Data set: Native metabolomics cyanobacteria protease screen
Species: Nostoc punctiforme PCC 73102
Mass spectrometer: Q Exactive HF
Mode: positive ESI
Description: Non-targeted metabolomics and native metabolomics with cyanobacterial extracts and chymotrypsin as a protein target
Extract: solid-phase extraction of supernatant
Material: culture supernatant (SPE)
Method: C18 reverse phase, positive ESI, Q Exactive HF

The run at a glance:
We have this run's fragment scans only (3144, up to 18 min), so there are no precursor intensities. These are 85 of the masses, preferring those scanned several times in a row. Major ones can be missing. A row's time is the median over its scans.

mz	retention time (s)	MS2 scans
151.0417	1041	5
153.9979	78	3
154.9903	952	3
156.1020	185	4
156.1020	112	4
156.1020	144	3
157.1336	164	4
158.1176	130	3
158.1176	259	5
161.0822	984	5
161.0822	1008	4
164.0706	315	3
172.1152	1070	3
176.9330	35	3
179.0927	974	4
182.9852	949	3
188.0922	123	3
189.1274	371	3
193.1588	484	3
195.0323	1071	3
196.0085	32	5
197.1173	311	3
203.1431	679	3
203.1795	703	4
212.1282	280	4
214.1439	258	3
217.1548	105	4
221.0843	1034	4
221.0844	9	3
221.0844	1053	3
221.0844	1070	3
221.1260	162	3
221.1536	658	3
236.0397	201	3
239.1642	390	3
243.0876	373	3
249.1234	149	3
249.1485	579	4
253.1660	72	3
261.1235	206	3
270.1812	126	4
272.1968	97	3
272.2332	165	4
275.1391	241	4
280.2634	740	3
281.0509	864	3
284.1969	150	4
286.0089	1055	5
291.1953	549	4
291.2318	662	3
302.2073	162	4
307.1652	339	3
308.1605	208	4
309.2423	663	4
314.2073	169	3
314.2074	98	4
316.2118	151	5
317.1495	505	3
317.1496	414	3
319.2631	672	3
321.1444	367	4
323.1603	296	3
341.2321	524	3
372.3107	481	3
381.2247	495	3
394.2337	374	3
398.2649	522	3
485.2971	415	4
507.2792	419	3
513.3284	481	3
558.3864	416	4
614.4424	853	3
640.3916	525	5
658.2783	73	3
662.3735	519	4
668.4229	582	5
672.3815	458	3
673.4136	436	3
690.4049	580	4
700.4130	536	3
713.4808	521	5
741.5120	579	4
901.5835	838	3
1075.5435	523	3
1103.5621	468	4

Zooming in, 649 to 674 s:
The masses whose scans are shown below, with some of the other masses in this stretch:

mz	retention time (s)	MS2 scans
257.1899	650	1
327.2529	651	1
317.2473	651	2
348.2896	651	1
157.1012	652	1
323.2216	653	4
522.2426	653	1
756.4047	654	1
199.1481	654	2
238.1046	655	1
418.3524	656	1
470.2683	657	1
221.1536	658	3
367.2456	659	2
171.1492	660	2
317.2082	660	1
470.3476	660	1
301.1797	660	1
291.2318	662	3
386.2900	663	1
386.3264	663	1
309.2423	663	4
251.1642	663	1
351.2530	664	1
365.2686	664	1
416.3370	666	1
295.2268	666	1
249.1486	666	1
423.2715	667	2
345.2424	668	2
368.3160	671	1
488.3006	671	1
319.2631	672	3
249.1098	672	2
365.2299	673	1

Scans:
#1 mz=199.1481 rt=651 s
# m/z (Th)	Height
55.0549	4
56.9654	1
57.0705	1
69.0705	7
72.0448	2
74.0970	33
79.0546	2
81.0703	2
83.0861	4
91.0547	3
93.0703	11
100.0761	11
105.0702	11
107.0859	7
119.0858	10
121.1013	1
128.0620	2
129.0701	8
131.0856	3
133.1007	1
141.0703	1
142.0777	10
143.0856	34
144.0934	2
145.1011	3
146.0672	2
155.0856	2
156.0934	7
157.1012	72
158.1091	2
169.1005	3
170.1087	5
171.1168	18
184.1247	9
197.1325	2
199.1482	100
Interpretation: Composition C15H19+; not identified further.
Peak formulas, by exact mass:
m/z 55.0549 C4H7+
m/z 69.0705 C5H9+
m/z 83.0861 C6H11+
m/z 91.0547 C7H7+
m/z 93.0703 C7H9+
m/z 105.0702 C8H9+ loss of C7H10
m/z 107.0859 C8H11+ loss of C7H8
m/z 119.0858 C9H11+ loss of C6H8
m/z 129.0701 C10H9+ loss of C5H10
m/z 131.0856 C10H11+ loss of C5H8
m/z 142.0777 C11H10+•
m/z 143.0856 C11H11+ loss of C4H8
m/z 157.1012 C12H13+ loss of C3H6
m/z 171.1168 C13H15+ loss of C2H4
m/z 184.1247 C14H16+•
m/z 199.1482 C15H19+ precursor

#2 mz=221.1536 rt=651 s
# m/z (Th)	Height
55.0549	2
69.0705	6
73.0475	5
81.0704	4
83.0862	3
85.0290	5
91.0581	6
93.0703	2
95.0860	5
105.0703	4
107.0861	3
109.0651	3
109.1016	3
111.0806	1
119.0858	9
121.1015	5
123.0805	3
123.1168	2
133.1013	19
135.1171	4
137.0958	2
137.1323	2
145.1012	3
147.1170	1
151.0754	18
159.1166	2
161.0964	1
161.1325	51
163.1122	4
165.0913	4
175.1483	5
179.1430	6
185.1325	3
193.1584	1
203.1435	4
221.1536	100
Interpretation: Composition C14H21O2+; not identified further.
Peak formulas, by exact mass:
m/z 69.0705 C5H9+
m/z 81.0704 C6H9+
m/z 83.0862 C6H11+
m/z 85.0290 C4H5O2+
m/z 93.0703 C7H9+
m/z 95.0860 C7H11+
m/z 105.0703 C8H9+
m/z 107.0861 C8H11+
m/z 109.0651 C7H9O+
m/z 109.1016 C8H13+
m/z 119.0858 C9H11+
m/z 121.1015 C9H13+
m/z 123.0805 C8H11O+ loss of C6H10O
m/z 123.1168 C9H15+ loss of C5H6O2
m/z 133.1013 C10H13+ loss of C4H8O2
m/z 135.1171 C10H15+ loss of C4H6O2
m/z 137.1323 C10H17+ loss of C4H4O2
m/z 145.1012 C11H13+ loss of C3H8O2
m/z 151.0754 C9H11O2+ loss of C5H10
m/z 159.1166 C12H15+ loss of C2H6O2
m/z 161.1325 C12H17+ loss of C2H4O2
m/z 163.1122 C11H15O+ loss of C3H6O
m/z 165.0913 C10H13O2+ loss of C4H8
m/z 175.1483 C13H19+ loss of CH2O2
m/z 179.1430 C12H19O+ loss of C2H2O
m/z 185.1325 C14H17+ loss of 2 H2O
m/z 203.1435 C14H19O+ loss of H2O
m/z 221.1536 C14H21O2+ precursor

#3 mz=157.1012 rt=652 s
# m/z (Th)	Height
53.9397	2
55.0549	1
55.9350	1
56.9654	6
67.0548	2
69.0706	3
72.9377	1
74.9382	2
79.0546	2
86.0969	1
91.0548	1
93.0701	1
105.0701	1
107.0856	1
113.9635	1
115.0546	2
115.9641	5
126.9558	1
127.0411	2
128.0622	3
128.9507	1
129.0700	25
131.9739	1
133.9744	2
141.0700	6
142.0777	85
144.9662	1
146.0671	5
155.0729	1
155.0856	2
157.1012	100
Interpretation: Composition C12H13+; not identified further.
Peak formulas, by exact mass:
m/z 129.0700 C10H9+ loss of C2H4
m/z 141.0700 C11H9+ loss of CH4
m/z 142.0777 C11H10+•
m/z 157.1012 C12H13+ precursor

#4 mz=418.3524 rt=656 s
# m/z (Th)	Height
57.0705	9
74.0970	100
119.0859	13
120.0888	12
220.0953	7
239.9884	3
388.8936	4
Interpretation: Candidate ion formulas, none certain: C23H48NO5+, score 0.72. Assuming C23H48NO5+: peaks explained: 119.0859 C9H11+, 57.0705 C4H9+. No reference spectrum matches.

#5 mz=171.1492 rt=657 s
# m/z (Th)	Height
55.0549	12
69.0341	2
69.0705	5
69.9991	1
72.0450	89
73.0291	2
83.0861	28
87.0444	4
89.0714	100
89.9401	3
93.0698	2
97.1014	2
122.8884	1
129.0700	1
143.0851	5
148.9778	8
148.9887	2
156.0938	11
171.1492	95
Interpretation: C9H19N2O+; most likely C9H18N2O as [M+H]+. No structure assigned.
Structure candidates for C9H18N2O [M+H]+, most likely first:
3-Cyclohexyl-1,1-dimethylurea, CN(C)C(=O)NC1CCCCC1: 0.28
none of these: 0.72
Peak formulas, by exact mass:
m/z 55.0549 C4H7+
m/z 69.0705 C5H9+
m/z 72.0450 C3H6NO+ loss of C6H13N
m/z 83.0861 C6H11+ loss of C3H8N2O
m/z 89.0714 C3H9N2O+ loss of C6H10
m/z 171.1492 C9H19N2O+ precursor

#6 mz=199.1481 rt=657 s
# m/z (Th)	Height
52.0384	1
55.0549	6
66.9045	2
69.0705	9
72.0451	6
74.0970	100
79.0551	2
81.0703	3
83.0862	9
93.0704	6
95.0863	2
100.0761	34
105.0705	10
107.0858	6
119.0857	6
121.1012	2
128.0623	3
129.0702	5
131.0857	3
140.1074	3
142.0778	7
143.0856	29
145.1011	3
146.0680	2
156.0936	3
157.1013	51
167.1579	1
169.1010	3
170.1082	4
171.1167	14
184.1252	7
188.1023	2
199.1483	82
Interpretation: Ion formula probably C15H19+.

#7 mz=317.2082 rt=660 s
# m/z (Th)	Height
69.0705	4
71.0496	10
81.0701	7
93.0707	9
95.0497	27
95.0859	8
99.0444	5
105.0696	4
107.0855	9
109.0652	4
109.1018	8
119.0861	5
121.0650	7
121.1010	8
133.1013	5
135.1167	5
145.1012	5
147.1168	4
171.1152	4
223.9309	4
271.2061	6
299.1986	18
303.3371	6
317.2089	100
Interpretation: Ion formula probably C18H30NaO3+. This ion alone may not settle the call.
Peak formulas, by exact mass:
m/z 69.0705 C5H9+
m/z 71.0496 C4H7O+
m/z 81.0701 C6H9+
m/z 93.0707 C7H9+
m/z 95.0497 C6H7O+
m/z 95.0859 C7H11+
m/z 99.0444 C5H7O2+
m/z 105.0696 C8H9+
m/z 107.0855 C8H11+
m/z 109.0652 C7H9O+
m/z 109.1018 C8H13+
m/z 119.0861 C9H11+
m/z 121.0650 C8H9O+
m/z 121.1010 C9H13+
m/z 133.1013 C10H13+
m/z 135.1167 C10H15+
m/z 145.1012 C11H13+
m/z 147.1168 C11H15+
m/z 299.1986 C18H28NaO2+ loss of H2O
m/z 317.2089 C18H30NaO3+ precursor

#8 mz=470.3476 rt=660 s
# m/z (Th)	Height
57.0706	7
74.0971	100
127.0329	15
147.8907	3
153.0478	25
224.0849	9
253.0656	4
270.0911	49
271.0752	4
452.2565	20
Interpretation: Ion formula probably C26H48NO6+. Some main peaks are unassigned, so the spectrum may be mixed.

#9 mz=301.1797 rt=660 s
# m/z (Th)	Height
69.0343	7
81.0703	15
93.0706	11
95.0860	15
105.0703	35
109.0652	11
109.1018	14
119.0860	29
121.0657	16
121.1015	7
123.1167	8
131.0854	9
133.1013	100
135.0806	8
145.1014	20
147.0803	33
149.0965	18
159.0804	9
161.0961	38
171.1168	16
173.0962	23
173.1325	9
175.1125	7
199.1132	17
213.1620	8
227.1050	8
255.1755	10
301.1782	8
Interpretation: Composition C19H25O3+; not identified further.
Peak formulas, by exact mass:
m/z 69.0343 C4H5O+
m/z 81.0703 C6H9+
m/z 93.0706 C7H9+
m/z 95.0860 C7H11+
m/z 105.0703 C8H9+
m/z 109.0652 C7H9O+
m/z 109.1018 C8H13+
m/z 119.0860 C9H11+
m/z 121.0657 C8H9O+
m/z 121.1015 C9H13+
m/z 123.1167 C9H15+
m/z 131.0854 C10H11+
m/z 133.1013 C10H13+
m/z 135.0806 C9H11O+
m/z 145.1014 C11H13+
m/z 147.0803 C10H11O+
m/z 149.0965 C10H13O+
m/z 159.0804 C11H11O+
m/z 161.0961 C11H13O+
m/z 171.1168 C13H15+
m/z 173.0962 C12H13O+
m/z 173.1325 C13H17+
m/z 175.1125 C12H15O+
m/z 199.1132 C14H15O+
m/z 255.1755 C18H23O+ loss of CH2O2
m/z 301.1782 C19H25O3+ precursor

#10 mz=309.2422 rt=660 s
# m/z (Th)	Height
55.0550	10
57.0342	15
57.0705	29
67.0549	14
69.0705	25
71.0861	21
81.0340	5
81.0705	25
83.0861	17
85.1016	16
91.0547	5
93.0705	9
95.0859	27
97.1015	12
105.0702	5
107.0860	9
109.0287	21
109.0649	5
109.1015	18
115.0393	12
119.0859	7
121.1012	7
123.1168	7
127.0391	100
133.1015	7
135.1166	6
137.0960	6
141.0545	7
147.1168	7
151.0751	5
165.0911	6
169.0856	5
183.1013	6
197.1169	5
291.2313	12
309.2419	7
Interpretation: Composition C19H33O3+; not identified further.
Peak formulas, by exact mass:
m/z 55.0550 C4H7+
m/z 57.0342 C3H5O+
m/z 57.0705 C4H9+
m/z 67.0549 C5H7+
m/z 69.0705 C5H9+
m/z 71.0861 C5H11+
m/z 81.0340 C5H5O+
m/z 81.0705 C6H9+
m/z 83.0861 C6H11+
m/z 85.1016 C6H13+
m/z 91.0547 C7H7+
m/z 93.0705 C7H9+
m/z 95.0859 C7H11+
m/z 97.1015 C7H13+
m/z 105.0702 C8H9+
m/z 107.0860 C8H11+
m/z 109.0287 C6H5O2+
m/z 109.0649 C7H9O+
m/z 109.1015 C8H13+
m/z 115.0393 C5H7O3+
m/z 119.0859 C9H11+
m/z 121.1012 C9H13+
m/z 123.1168 C9H15+
m/z 127.0391 C6H7O3+
m/z 133.1015 C10H13+
m/z 135.1166 C10H15+
m/z 137.0960 C9H13O+
m/z 141.0545 C7H9O3+
m/z 147.1168 C11H15+
m/z 151.0751 C9H11O2+
m/z 165.0911 C10H13O2+
m/z 169.0856 C9H13O3+
m/z 183.1013 C10H15O3+
m/z 197.1169 C11H17O3+
m/z 309.2419 C19H33O3+ precursor

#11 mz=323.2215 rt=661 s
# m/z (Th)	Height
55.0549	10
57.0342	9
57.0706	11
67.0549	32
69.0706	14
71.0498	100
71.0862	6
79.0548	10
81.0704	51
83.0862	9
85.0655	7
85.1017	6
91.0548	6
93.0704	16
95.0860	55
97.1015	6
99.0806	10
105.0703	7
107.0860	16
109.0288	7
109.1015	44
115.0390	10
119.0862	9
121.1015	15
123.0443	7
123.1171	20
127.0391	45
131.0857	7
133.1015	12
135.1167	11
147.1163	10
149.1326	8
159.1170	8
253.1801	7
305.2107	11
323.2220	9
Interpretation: Composition C19H31O4+; not identified further.
Peak formulas, by exact mass:
m/z 55.0549 C4H7+
m/z 57.0342 C3H5O+
m/z 57.0706 C4H9+
m/z 67.0549 C5H7+
m/z 69.0706 C5H9+
m/z 71.0498 C4H7O+
m/z 71.0862 C5H11+
m/z 79.0548 C6H7+
m/z 81.0704 C6H9+
m/z 83.0862 C6H11+
m/z 85.0655 C5H9O+
m/z 85.1017 C6H13+
m/z 91.0548 C7H7+
m/z 93.0704 C7H9+
m/z 95.0860 C7H11+
m/z 97.1015 C7H13+
m/z 99.0806 C6H11O+
m/z 105.0703 C8H9+
m/z 107.0860 C8H11+
m/z 109.0288 C6H5O2+
m/z 109.1015 C8H13+
m/z 115.0390 C5H7O3+
m/z 119.0862 C9H11+
m/z 121.1015 C9H13+
m/z 123.0443 C7H7O2+
m/z 123.1171 C9H15+
m/z 127.0391 C6H7O3+
m/z 131.0857 C10H11+
m/z 133.1015 C10H13+
m/z 135.1167 C10H15+
m/z 147.1163 C11H15+
m/z 149.1326 C11H17+
m/z 159.1170 C12H15+
m/z 253.1801 C15H25O3+ loss of C4H6O
m/z 323.2220 C19H31O4+ precursor

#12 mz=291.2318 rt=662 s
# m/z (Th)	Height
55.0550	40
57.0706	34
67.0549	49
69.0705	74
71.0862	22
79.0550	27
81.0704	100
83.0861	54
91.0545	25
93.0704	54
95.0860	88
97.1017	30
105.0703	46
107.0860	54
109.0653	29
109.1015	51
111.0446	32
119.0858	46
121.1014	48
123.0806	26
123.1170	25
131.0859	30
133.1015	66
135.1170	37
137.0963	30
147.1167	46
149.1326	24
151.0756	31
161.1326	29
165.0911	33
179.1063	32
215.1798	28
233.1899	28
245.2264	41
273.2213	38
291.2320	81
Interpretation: Composition C19H31O2+; not identified further.
Peak formulas, by exact mass:
m/z 55.0550 C4H7+
m/z 57.0706 C4H9+
m/z 67.0549 C5H7+
m/z 69.0705 C5H9+
m/z 71.0862 C5H11+
m/z 79.0550 C6H7+
m/z 81.0704 C6H9+
m/z 83.0861 C6H11+
m/z 91.0545 C7H7+
m/z 93.0704 C7H9+
m/z 95.0860 C7H11+
m/z 97.1017 C7H13+
m/z 105.0703 C8H9+
m/z 107.0860 C8H11+
m/z 109.0653 C7H9O+
m/z 109.1015 C8H13+
m/z 111.0446 C6H7O2+
m/z 119.0858 C9H11+
m/z 121.1014 C9H13+
m/z 123.0806 C8H11O+
m/z 123.1170 C9H15+
m/z 131.0859 C10H11+
m/z 133.1015 C10H13+
m/z 135.1170 C10H15+
m/z 137.0963 C9H13O+
m/z 147.1167 C11H15+
m/z 149.1326 C11H17+
m/z 151.0756 C9H11O2+
m/z 161.1326 C12H17+
m/z 165.0911 C10H13O2+
m/z 179.1063 C11H15O2+
m/z 215.1798 C16H23+ loss of C3H8O2
m/z 233.1899 C16H25O+ loss of C3H6O
m/z 245.2264 C18H29+ loss of CH2O2
m/z 273.2213 C19H29O+ loss of H2O
m/z 291.2320 C19H31O2+ precursor

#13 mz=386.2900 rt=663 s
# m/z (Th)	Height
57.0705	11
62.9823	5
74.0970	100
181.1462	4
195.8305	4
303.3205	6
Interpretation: Composition C21H40NO5+; not identified further.
Peak formulas, by exact mass:
m/z 57.0705 C4H9+
m/z 74.0970 C4H12N+

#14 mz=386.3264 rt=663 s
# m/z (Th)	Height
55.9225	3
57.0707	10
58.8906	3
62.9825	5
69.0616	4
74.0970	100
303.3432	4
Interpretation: Composition C22H44NO4+; not identified further.
Peak formulas, by exact mass:
m/z 57.0707 C4H9+
m/z 74.0970 C4H12N+

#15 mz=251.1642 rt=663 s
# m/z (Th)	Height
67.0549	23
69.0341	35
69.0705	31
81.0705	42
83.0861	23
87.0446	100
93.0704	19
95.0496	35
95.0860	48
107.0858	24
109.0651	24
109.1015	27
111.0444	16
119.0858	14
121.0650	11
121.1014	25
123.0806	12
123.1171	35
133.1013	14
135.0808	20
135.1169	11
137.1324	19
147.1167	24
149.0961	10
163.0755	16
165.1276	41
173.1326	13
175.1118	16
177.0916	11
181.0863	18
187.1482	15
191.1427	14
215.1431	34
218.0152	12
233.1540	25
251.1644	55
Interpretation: C15H23O3+; most likely C15H22O3 as [M+H]+. No structure assigned.
Peak formulas, by exact mass:
m/z 67.0549 C5H7+
m/z 69.0341 C4H5O+
m/z 69.0705 C5H9+
m/z 81.0705 C6H9+
m/z 83.0861 C6H11+
m/z 87.0446 C4H7O2+
m/z 93.0704 C7H9+
m/z 95.0496 C6H7O+
m/z 95.0860 C7H11+
m/z 107.0858 C8H11+
m/z 109.0651 C7H9O+
m/z 109.1015 C8H13+
m/z 111.0444 C6H7O2+
m/z 119.0858 C9H11+
m/z 121.0650 C8H9O+
m/z 121.1014 C9H13+
m/z 123.0806 C8H11O+
m/z 123.1171 C9H15+
m/z 133.1013 C10H13+
m/z 135.0808 C9H11O+
m/z 135.1169 C10H15+
m/z 137.1324 C10H17+
m/z 147.1167 C11H15+
m/z 149.0961 C10H13O+
m/z 163.0755 C10H11O2+ loss of C5H12O
m/z 165.1276 C11H17O+ loss of C4H6O2
m/z 173.1326 C13H17+ loss of C2H6O3
m/z 175.1118 C12H15O+ loss of C3H8O2
m/z 177.0916 C11H13O2+ loss of C4H10O
m/z 181.0863 C10H13O3+ loss of C5H10
m/z 187.1482 C14H19+ loss of CH2O2 + H2O
m/z 191.1427 C13H19O+ loss of C2H4O2
m/z 215.1431 C15H19O+ loss of 2 H2O
m/z 233.1540 C15H21O2+ loss of H2O
m/z 251.1644 C15H23O3+ precursor

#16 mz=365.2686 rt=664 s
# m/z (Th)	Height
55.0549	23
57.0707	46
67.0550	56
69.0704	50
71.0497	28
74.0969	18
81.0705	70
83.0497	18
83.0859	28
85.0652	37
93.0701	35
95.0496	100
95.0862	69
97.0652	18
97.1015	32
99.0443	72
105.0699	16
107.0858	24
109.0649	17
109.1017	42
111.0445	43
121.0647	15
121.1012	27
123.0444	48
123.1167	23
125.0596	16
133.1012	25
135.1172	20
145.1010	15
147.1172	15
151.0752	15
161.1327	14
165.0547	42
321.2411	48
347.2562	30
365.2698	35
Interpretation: Composition C22H37O4+; not identified further.
Structure candidates for C22H36O4 [M+H]+, most likely first:
2-[(E)-hexadec-14-enoyl]-3,4-dihydroxycyclohex-2-en-1-one, CC=CCCCCCCCCCCCCC(=O)C1=C(O)C(O)CCC1=O: 0.17
methyl 2-[5-[8-(3-oxopropyl)dodecyl]furan-2-yl]acetate, CCCCC(CCC=O)CCCCCCCc1ccc(CC(=O)OC)o1: 0.04
none of these: 0.79
Peak formulas, by exact mass:
m/z 55.0549 C4H7+
m/z 57.0707 C4H9+
m/z 67.0550 C5H7+
m/z 69.0704 C5H9+
m/z 71.0497 C4H7O+
m/z 81.0705 C6H9+
m/z 83.0497 C5H7O+
m/z 83.0859 C6H11+
m/z 85.0652 C5H9O+
m/z 93.0701 C7H9+
m/z 95.0496 C6H7O+
m/z 95.0862 C7H11+
m/z 97.0652 C6H9O+
m/z 97.1015 C7H13+
m/z 99.0443 C5H7O2+
m/z 105.0699 C8H9+
m/z 107.0858 C8H11+
m/z 109.0649 C7H9O+
m/z 109.1017 C8H13+
m/z 111.0445 C6H7O2+
m/z 121.0647 C8H9O+
m/z 121.1012 C9H13+
m/z 123.0444 C7H7O2+
m/z 123.1167 C9H15+
m/z 125.0596 C7H9O2+
m/z 133.1012 C10H13+
m/z 135.1172 C10H15+
m/z 145.1010 C11H13+
m/z 147.1172 C11H15+
m/z 151.0752 C9H11O2+
m/z 161.1327 C12H17+
m/z 165.0547 C9H9O3+
m/z 365.2698 C22H37O4+ precursor

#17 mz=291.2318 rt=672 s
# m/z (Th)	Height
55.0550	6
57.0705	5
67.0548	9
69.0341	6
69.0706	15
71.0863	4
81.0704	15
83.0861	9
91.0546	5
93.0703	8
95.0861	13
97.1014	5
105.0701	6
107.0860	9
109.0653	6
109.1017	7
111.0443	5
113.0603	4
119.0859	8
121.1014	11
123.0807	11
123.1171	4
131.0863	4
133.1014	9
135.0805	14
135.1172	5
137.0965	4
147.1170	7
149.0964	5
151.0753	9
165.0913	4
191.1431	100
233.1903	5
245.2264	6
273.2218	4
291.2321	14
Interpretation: Composition C19H31O2+; not identified further. This ion alone may not settle the call.
Peak formulas, by exact mass:
m/z 55.0550 C4H7+
m/z 57.0705 C4H9+
m/z 67.0548 C5H7+
m/z 69.0341 C4H5O+
m/z 69.0706 C5H9+
m/z 71.0863 C5H11+
m/z 81.0704 C6H9+
m/z 83.0861 C6H11+
m/z 91.0546 C7H7+
m/z 93.0703 C7H9+
m/z 95.0861 C7H11+
m/z 97.1014 C7H13+
m/z 105.0701 C8H9+
m/z 107.0860 C8H11+
m/z 109.0653 C7H9O+
m/z 109.1017 C8H13+
m/z 111.0443 C6H7O2+
m/z 113.0603 C6H9O2+
m/z 119.0859 C9H11+
m/z 121.1014 C9H13+
m/z 123.0807 C8H11O+
m/z 131.0863 C10H11+
m/z 133.1014 C10H13+
m/z 135.0805 C9H11O+
m/z 135.1172 C10H15+
m/z 137.0965 C9H13O+
m/z 147.1170 C11H15+
m/z 149.0964 C10H13O+
m/z 151.0753 C9H11O2+
m/z 165.0913 C10H13O2+
m/z 191.1431 C13H19O+
m/z 233.1903 C16H25O+ loss of C3H6O
m/z 245.2264 C18H29+ loss of CH2O2
m/z 273.2218 C19H29O+ loss of H2O
m/z 291.2321 C19H31O2+ precursor

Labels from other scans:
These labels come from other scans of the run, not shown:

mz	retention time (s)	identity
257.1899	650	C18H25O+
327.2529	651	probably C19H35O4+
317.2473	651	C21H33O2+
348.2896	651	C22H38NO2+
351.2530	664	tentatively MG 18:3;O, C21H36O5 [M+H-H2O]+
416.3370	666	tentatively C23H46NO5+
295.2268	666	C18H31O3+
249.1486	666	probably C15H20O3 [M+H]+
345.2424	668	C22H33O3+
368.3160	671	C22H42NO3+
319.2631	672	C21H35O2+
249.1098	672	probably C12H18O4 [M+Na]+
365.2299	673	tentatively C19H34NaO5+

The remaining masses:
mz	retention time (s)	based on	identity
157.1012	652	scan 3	C12H13+
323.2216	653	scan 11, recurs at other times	C19H31O4+ (perhaps background, or a peak's tail)
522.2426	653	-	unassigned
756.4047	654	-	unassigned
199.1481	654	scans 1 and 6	C15H19+
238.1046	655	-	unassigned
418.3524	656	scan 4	unassigned
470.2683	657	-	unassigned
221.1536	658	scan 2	C14H21O2+
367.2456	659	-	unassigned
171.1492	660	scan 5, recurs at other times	probably C9H18N2O [M+H]+ (perhaps background, or a peak's tail)
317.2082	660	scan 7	tentatively C18H30NaO3+
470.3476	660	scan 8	tentatively C26H48NO6+ (the spectrum may be mixed)
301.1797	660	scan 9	C19H25O3+
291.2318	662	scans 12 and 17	C19H31O2+
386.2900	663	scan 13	C21H40NO5+
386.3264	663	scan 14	C22H44NO4+
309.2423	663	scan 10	C19H33O3+
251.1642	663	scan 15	probably C15H22O3 [M+H]+
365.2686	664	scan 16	C22H37O4+
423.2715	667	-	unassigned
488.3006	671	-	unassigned